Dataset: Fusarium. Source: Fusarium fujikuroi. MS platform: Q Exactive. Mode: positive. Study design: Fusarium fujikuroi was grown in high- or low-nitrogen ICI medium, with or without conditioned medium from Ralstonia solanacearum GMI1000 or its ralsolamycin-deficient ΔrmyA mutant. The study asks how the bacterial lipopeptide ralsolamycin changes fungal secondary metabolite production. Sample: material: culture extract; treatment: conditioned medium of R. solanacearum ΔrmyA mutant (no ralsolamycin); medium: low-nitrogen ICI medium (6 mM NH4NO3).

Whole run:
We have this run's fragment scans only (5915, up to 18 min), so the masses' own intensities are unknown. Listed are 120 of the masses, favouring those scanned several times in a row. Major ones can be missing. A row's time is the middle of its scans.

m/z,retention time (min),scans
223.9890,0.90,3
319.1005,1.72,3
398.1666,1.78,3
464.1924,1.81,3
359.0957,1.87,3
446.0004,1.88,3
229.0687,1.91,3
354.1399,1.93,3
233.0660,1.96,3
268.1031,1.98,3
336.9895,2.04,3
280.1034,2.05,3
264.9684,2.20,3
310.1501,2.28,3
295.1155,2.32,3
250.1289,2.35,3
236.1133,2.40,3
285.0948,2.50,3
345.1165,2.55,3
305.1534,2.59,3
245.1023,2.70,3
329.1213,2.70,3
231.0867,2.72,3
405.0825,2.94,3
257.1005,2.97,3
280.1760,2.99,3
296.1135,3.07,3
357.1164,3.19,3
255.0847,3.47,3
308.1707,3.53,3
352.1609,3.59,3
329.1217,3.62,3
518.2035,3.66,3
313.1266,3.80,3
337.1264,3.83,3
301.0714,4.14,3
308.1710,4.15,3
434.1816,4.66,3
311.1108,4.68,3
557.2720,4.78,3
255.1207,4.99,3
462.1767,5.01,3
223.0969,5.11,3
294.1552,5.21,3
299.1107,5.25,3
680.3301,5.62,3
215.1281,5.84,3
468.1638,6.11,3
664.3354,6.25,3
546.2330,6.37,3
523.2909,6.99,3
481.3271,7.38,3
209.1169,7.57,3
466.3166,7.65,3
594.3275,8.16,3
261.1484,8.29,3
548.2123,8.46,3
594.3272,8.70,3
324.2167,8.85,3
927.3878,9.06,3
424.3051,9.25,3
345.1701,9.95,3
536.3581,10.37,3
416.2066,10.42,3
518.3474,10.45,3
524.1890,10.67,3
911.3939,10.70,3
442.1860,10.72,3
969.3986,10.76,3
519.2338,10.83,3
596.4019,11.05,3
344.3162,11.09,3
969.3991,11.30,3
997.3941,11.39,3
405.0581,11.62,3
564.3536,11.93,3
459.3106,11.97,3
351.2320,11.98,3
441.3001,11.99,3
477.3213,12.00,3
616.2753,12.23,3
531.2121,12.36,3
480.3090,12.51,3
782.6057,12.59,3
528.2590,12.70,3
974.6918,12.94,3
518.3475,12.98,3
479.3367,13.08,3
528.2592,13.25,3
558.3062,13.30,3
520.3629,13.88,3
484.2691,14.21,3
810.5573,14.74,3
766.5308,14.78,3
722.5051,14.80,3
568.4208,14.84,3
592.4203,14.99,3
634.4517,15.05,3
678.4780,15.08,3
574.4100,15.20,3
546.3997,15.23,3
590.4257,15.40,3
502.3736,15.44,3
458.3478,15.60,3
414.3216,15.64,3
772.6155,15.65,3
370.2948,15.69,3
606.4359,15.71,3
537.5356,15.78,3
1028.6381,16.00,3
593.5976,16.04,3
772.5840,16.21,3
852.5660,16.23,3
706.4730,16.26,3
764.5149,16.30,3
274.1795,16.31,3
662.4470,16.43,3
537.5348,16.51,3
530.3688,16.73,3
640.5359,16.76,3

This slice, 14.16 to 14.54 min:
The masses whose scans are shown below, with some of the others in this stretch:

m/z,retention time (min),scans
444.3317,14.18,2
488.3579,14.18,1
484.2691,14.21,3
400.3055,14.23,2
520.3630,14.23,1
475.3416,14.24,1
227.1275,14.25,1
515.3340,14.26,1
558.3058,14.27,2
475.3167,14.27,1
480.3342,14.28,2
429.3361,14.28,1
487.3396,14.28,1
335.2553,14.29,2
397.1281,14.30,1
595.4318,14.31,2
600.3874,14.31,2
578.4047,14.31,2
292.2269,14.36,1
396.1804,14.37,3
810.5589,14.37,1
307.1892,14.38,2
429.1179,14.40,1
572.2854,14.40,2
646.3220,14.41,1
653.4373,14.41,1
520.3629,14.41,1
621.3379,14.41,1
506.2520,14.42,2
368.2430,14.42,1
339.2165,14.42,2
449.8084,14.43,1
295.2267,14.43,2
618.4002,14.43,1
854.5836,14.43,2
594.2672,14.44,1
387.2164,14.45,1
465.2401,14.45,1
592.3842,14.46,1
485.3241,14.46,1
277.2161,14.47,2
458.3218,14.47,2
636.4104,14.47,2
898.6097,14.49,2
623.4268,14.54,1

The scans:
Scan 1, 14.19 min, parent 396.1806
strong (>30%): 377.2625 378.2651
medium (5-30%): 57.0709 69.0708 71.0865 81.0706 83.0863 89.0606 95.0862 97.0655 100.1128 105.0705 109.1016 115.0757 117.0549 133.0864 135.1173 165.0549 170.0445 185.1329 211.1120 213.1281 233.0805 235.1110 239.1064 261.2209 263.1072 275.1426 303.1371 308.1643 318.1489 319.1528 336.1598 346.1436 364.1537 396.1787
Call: Best ion formula, uncertain: C23H26NO5+. Confidence 0.61.
Peak formulas, by exact mass:
  57.0709 = C4H9+
  69.0708 = C5H9+
  71.0865 = C5H11+
  81.0706 = C6H9+
  83.0863 = C6H11+
  95.0862 = C7H11+
  97.0655 = C6H9O+
  100.1128 = C6H14N+
  105.0705 = C8H9+
  109.1016 = C8H13+
  115.0757 = C6H11O2+
  117.0549 = C5H9O3+
  135.1173 = C10H15+
  165.0549 = C9H9O3+
  170.0445 = C7H8NO4+
  185.1329 = C14H17+
  211.1120 = C15H15O+
  213.1281 = C15H17O+
  263.1072 = C18H15O2+
  308.1643 = C20H22NO2+
  318.1489 = C21H20NO2+
  336.1598 = C21H22NO3+
  346.1436 = C22H20NO3+
  396.1787 = C23H26NO5+ precursor

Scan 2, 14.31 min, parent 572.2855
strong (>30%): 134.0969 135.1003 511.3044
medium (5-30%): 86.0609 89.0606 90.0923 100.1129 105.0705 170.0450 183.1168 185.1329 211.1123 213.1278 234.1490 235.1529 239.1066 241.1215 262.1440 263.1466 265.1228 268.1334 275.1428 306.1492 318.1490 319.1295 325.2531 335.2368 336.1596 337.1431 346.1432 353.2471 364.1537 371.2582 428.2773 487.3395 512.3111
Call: Best ion formula, uncertain: C31H42NO9+. A better scan would help confirm this. Confidence 0.76.
Peak formulas, by exact mass:
  86.0609 = C4H8NO+
  90.0923 = C4H12NO+
  100.1129 = C6H14N+
  105.0705 = C8H9+
  134.0969 = C9H12N+
  170.0450 = C7H8NO4+
  183.1168 = C14H15+
  185.1329 = C14H17+
  211.1123 = C15H15O+
  213.1278 = C15H17O+
  234.1490 = C14H20NO2+
  239.1066 = C16H15O2+
  262.1440 = C15H20NO3+
  265.1228 = C18H17O2+
  268.1334 = C17H18NO2+
  306.1492 = C20H20NO2+
  318.1490 = C21H20NO2+
  325.2531 = C23H33O+
  335.2368 = C24H31O+
  336.1596 = C21H22NO3+
  371.2582 = C24H35O3+

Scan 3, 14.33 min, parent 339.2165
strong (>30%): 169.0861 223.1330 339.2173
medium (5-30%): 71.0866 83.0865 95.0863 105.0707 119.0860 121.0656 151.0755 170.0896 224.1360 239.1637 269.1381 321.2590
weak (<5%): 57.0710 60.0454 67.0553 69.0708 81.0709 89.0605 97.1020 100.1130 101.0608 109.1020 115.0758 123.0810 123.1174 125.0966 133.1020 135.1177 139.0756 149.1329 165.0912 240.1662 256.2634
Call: C19H31O5+; most likely C19H30O5 as [M+H]+. No structure assigned. Confidence 0.88.
Peak formulas, by exact mass:
  57.0710 = C4H9+
  71.0866 = C5H11+
  81.0709 = C6H9+
  83.0865 = C6H11+
  95.0863 = C7H11+
  105.0707 = C8H9+
  109.1020 = C8H13+
  119.0860 = C9H11+
  121.0656 = C8H9O+
  125.0966 = C8H13O+
  151.0755 = C9H11O2+
  169.0861 = C9H13O3+
  223.1330 = C13H19O3+
  339.2173 = C19H31O5+ precursor

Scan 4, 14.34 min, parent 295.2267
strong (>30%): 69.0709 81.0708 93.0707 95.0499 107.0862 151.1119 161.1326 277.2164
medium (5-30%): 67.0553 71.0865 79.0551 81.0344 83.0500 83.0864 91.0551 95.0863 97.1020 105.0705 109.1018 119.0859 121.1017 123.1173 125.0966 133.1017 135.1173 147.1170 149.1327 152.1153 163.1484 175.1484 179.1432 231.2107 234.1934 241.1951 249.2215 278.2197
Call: Tentatively the lipid FA 18:3;O (C18H30O3, [M+H]+). Confidence 0.56.
Peak formulas, by exact mass:
  67.0553 = C5H7+
  69.0709 = C5H9+
  71.0865 = C5H11+
  79.0551 = C6H7+
  81.0344 = C5H5O+
  81.0708 = C6H9+
  83.0500 = C5H7O+
  83.0864 = C6H11+
  91.0551 = C7H7+
  93.0707 = C7H9+
  95.0499 = C6H7O+
  95.0863 = C7H11+
  97.1020 = C7H13+
  105.0705 = C8H9+
  107.0862 = C8H11+
  109.1018 = C8H13+
  119.0859 = C9H11+
  121.1017 = C9H13+
  123.1173 = C9H15+
  125.0966 = C8H13O+
  133.1017 = C10H13+
  135.1173 = C10H15+
  147.1170 = C11H15+
  149.1327 = C11H17+
  151.1119 = C10H15O+
  161.1326 = C12H17+
  163.1484 = C12H19+
  175.1484 = C13H19+
  179.1432 = C12H19O+
  231.2107 = C17H27+
  241.1951 = C18H25+
  249.2215 = C17H29O+
  277.2164 = C18H29O2+

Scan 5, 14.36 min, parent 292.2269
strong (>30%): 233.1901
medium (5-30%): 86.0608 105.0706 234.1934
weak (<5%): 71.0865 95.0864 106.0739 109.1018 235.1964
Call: Composition C18H30NO2+; not identified further. Confidence 0.99.
Peak formulas, by exact mass:
  86.0608 = C4H8NO+
  105.0706 = C8H9+
  233.1901 = C16H25O+

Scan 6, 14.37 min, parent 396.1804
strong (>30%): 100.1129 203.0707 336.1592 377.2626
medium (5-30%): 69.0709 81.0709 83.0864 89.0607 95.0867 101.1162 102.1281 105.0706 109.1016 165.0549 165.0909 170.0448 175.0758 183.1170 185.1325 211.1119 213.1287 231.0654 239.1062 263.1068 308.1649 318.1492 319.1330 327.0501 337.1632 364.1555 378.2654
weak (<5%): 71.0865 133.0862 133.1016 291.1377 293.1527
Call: Composition C23H26NO5+; not identified further. This ion alone may not settle the call. Confidence 0.93.
Peak formulas, by exact mass:
  69.0709 = C5H9+
  71.0865 = C5H11+
  81.0709 = C6H9+
  83.0864 = C6H11+
  95.0867 = C7H11+
  100.1129 = C6H14N+
  102.1281 = C6H16N+
  105.0706 = C8H9+
  109.1016 = C8H13+
  133.1016 = C10H13+
  165.0549 = C9H9O3+
  165.0909 = C10H13O2+
  170.0448 = C7H8NO4+
  175.0758 = C11H11O2+
  183.1170 = C14H15+
  185.1325 = C14H17+
  203.0707 = C12H11O3+
  211.1119 = C15H15O+
  213.1287 = C15H17O+
  231.0654 = C13H11O4+
  263.1068 = C18H15O2+
  308.1649 = C20H22NO2+
  318.1492 = C21H20NO2+
  319.1330 = C21H19O3+
  336.1592 = C21H22NO3+
  364.1555 = C22H22NO4+

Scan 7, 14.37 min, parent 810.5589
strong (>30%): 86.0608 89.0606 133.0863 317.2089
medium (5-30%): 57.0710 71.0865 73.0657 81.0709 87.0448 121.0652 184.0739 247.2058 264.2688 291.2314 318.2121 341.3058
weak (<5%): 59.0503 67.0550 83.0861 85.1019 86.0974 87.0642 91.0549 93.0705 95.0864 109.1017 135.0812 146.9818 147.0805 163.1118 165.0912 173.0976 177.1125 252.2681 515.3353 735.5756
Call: By mass alone: 133.0863 C6H13O3+, 121.0652 C8H9O+, 89.0606 C4H9O2+, 87.0448 C4H7O2+, 86.0608 C4H8NO+, 81.0709 C6H9+, 73.0657 C4H9O+, 71.0865 C5H11+.

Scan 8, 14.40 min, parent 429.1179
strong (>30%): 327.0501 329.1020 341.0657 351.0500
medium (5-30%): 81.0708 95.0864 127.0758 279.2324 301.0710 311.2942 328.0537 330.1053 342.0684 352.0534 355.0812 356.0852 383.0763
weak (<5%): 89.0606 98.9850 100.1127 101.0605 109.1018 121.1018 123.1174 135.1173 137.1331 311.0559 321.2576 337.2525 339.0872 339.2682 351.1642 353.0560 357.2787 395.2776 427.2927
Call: C22H21O9+; most likely C22H20O9 as [M+H]+. No structure assigned. Confidence 0.96.
Peak formulas, by exact mass:
  81.0708 = C6H9+
  95.0864 = C7H11+
  109.1018 = C8H13+
  127.0758 = C7H11O2+
  301.0710 = C16H13O6+
  327.0501 = C17H11O7+
  329.1020 = C18H17O6+
  341.0657 = C18H13O7+
  351.0500 = C19H11O7+
  355.0812 = C19H15O7+
  383.0763 = C20H15O8+

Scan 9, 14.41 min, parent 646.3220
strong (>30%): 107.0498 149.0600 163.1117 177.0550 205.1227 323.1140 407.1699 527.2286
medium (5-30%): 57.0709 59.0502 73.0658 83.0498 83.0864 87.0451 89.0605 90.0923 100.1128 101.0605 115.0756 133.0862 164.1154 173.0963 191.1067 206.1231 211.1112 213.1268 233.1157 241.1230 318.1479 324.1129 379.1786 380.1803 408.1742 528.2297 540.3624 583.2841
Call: Best ion formula, uncertain: C34H48NO11+. Confidence 0.78.
Peak formulas, by exact mass:
  57.0709 = C4H9+
  59.0502 = C3H7O+
  73.0658 = C4H9O+
  83.0498 = C5H7O+
  83.0864 = C6H11+
  87.0451 = C4H7O2+
  89.0605 = C4H9O2+
  101.0605 = C5H9O2+
  107.0498 = C7H7O+
  115.0756 = C6H11O2+
  133.0862 = C6H13O3+
  149.0600 = C9H9O2+
  163.1117 = C11H15O+
  173.0963 = C12H13O+
  177.0550 = C10H9O3+
  191.1067 = C12H15O2+
  205.1227 = C13H17O2+
  241.1230 = C16H17O2+
  323.1140 = C16H19O7+
  379.1786 = C23H25NO4+•
  407.1699 = C21H27O8+
  527.2286 = C29H35O9+

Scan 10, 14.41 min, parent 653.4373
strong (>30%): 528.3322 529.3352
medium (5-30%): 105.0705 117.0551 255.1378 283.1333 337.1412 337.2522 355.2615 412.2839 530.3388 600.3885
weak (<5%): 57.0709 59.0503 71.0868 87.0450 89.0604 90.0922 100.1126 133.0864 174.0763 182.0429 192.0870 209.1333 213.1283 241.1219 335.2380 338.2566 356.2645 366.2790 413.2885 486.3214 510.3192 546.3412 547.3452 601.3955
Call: By mass alone: 117.0551 C5H9O3+, 105.0705 C8H9+.

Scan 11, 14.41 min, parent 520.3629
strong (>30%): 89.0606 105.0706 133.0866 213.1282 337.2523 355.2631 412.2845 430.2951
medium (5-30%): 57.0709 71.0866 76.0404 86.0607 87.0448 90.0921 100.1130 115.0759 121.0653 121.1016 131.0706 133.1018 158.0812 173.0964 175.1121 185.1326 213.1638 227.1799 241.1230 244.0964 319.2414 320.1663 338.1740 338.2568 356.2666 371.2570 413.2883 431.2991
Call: By mass alone: 133.1018 C10H13+, 133.0866 C6H13O3+, 131.0706 C6H11O3+, 121.1016 C9H13+, 121.0653 C8H9O+, 115.0759 C6H11O2+, 105.0706 C8H9+, 100.1130 C6H14N+, 90.0921 C4H12NO+, 89.0606 C4H9O2+, 87.0448 C4H7O2+, 86.0607 C4H8NO+.

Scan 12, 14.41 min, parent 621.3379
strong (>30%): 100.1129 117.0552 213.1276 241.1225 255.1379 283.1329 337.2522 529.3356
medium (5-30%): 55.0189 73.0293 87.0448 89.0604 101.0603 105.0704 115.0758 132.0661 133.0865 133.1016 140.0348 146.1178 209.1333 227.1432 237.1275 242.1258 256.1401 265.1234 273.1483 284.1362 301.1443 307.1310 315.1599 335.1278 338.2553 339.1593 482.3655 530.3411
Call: By mass alone: 146.1178 C7H16NO2+, 140.0348 C6H6NO3+, 133.1016 C10H13+, 133.0865 C6H13O3+, 132.0661 C5H10NO3+, 117.0552 C5H9O3+, 115.0758 C6H11O2+, 105.0704 C8H9+, 101.0603 C5H9O2+, 100.1129 C6H14N+, 89.0604 C4H9O2+, 87.0448 C4H7O2+, 73.0293 C3H5O2+.

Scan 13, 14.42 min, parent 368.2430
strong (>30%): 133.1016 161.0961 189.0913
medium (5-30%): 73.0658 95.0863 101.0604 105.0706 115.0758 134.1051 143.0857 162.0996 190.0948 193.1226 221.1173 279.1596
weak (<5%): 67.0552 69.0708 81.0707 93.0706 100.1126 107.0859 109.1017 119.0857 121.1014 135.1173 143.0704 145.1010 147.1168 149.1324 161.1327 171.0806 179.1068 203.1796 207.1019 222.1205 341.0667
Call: C20H34NO5+; most likely C20H30O5 as [M+NH4]+. No structure assigned. Confidence 0.91.
Peak formulas, by exact mass:
  73.0658 = C4H9O+
  81.0707 = C6H9+
  95.0863 = C7H11+
  101.0604 = C5H9O2+
  105.0706 = C8H9+
  107.0859 = C8H11+
  115.0758 = C6H11O2+
  133.1016 = C10H13+
  143.0857 = C11H11+
  161.0961 = C11H13O+
  189.0913 = C12H13O2+
  193.1226 = C12H17O2+
  221.1173 = C13H17O3+
  279.1596 = C16H23O4+

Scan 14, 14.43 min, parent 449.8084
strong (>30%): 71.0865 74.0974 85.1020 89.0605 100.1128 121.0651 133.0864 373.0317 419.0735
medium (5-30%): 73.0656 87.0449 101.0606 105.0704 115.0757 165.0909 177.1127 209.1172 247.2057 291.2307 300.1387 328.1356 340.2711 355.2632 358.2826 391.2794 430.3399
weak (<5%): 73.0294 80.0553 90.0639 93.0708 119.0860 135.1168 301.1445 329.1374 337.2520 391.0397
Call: By mass alone: 133.0864 C6H13O3+, 121.0651 C8H9O+, 115.0757 C6H11O2+, 105.0704 C8H9+, 101.0606 C5H9O2+, 100.1128 C6H14N+, 89.0605 C4H9O2+, 87.0449 C4H7O2+, 85.1020 C6H13+, 74.0974 C4H12N+, 73.0656 C4H9O+.

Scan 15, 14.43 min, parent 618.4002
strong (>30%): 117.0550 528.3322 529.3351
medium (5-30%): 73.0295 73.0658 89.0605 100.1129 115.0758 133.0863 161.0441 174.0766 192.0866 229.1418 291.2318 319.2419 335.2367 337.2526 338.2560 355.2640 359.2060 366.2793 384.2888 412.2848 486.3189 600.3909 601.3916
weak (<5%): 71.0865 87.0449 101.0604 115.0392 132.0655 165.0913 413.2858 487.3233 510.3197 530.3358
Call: Level 4: C35H56NO8+.
Peak formulas, by exact mass:
  71.0865 = C5H11+
  73.0295 = C3H5O2+
  73.0658 = C4H9O+
  100.1129 = C6H14N+
  101.0604 = C5H9O2+
  115.0392 = C5H7O3+
  115.0758 = C6H11O2+
  117.0550 = C5H9O3+
  132.0655 = C5H10NO3+
  161.0441 = C6H9O5+
  165.0913 = C10H13O2+
  174.0766 = C7H12NO4+
  192.0866 = C7H14NO5+
  291.2318 = C19H31O2+
  319.2419 = C24H31+
  335.2367 = C24H31O+
  337.2526 = C24H33O+
  355.2640 = C24H35O2+
  366.2793 = C25H36NO+
  412.2848 = C26H38NO3+
  487.3233 = C33H43O3+
  528.3322 = C31H46NO6+
  600.3909 = C35H54NO7+

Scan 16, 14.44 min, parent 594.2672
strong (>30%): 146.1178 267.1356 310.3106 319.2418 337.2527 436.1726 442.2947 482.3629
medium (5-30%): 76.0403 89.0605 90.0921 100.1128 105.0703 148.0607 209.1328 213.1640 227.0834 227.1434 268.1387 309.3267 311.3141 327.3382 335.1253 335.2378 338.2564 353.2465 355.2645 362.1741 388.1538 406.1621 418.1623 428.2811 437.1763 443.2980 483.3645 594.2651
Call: By mass alone: 105.0703 C8H9+, 100.1128 C6H14N+, 90.0921 C4H12NO+, 89.0605 C4H9O2+, 76.0403 C2H6NO2+.

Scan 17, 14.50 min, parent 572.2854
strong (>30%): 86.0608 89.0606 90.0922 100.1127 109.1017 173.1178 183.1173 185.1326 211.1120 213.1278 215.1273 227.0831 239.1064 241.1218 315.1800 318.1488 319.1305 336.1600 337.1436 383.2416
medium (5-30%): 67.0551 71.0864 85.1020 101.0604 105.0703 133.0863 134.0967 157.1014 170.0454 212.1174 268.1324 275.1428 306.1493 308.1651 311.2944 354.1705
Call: By mass alone: 173.1178 C9H17O3+, 157.1014 C12H13+, 134.0967 C9H12N+, 133.0863 C6H13O3+, 109.1017 C8H13+, 105.0703 C8H9+, 101.0604 C5H9O2+, 100.1127 C6H14N+, 90.0922 C4H12NO+, 89.0606 C4H9O2+, 86.0608 C4H8NO+, 85.1020 C6H13+, 71.0864 C5H11+, 67.0551 C5H7+.

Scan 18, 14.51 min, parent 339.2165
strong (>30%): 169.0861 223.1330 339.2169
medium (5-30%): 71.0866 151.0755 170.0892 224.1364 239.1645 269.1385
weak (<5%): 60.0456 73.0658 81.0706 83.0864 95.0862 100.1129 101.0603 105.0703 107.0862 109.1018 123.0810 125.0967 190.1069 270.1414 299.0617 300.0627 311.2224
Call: C19H31O5+; most likely C19H30O5 as [M+H]+. No structure assigned. Confidence 0.89.
Peak formulas, by exact mass:
  71.0866 = C5H11+
  83.0864 = C6H11+
  125.0967 = C8H13O+
  151.0755 = C9H11O2+
  169.0861 = C9H13O3+
  223.1330 = C13H19O3+
  239.1645 = C14H23O3+
  269.1385 = C14H21O5+
  339.2169 = C19H31O5+ precursor

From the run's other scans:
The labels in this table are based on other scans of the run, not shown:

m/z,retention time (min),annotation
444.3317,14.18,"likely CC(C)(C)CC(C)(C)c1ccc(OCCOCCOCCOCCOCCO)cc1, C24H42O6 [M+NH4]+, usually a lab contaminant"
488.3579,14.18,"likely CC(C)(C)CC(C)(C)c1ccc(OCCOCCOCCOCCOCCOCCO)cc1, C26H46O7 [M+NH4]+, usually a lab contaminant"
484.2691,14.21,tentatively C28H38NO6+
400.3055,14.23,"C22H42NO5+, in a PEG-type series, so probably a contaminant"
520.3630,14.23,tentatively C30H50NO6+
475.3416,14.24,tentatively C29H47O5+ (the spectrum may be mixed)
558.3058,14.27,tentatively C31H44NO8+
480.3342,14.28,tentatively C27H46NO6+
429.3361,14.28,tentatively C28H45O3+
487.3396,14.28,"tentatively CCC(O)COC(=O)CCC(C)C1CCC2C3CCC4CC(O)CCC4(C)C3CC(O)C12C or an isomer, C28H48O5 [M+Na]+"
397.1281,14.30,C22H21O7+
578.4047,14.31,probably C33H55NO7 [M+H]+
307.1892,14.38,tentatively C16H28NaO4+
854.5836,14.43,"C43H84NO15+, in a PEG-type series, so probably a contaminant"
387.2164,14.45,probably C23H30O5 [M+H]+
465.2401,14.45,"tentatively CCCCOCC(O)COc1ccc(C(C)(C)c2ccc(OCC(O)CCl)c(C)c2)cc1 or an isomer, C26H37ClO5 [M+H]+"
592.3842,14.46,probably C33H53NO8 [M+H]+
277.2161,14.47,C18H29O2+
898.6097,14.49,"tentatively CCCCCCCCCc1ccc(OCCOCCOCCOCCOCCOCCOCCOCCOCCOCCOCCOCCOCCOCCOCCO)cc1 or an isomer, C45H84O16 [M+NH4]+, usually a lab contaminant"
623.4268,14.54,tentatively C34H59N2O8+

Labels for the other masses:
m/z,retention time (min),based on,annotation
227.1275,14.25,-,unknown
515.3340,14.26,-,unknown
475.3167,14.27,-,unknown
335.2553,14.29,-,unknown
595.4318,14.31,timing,probably [M+NH4]+ of the molecule that gives 578.4047 (C33H55NO7)
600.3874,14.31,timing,probably [M+Na]+ of the molecule that gives 578.4047 (C33H55NO7)
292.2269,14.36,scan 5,C18H30NO2+
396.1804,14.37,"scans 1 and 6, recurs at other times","tentatively C23H26NO5+ (perhaps background, or a peak's tail)"
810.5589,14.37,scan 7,unknown
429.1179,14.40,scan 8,probably C22H20O9 [M+H]+
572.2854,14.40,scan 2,tentatively C31H42NO9+
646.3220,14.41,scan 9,tentatively C34H48NO11+
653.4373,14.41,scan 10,unknown
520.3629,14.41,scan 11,unknown
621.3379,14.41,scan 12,unknown
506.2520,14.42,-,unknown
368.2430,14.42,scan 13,probably C20H30O5 [M+NH4]+
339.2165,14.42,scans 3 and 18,probably C19H30O5 [M+H]+
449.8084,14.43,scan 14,unknown
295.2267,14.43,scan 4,"tentatively FA 18:3;O, C18H30O3 [M+H]+"
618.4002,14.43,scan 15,C35H56NO8+
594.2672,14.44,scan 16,unknown
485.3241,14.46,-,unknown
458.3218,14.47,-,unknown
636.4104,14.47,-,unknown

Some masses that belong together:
- At 14.31 min, 3 masses probably come from one molecule, C33H55NO7: 578.4047 [M+H]+, 600.3874 [M+Na]+ and 595.4318 [M+NH4]+.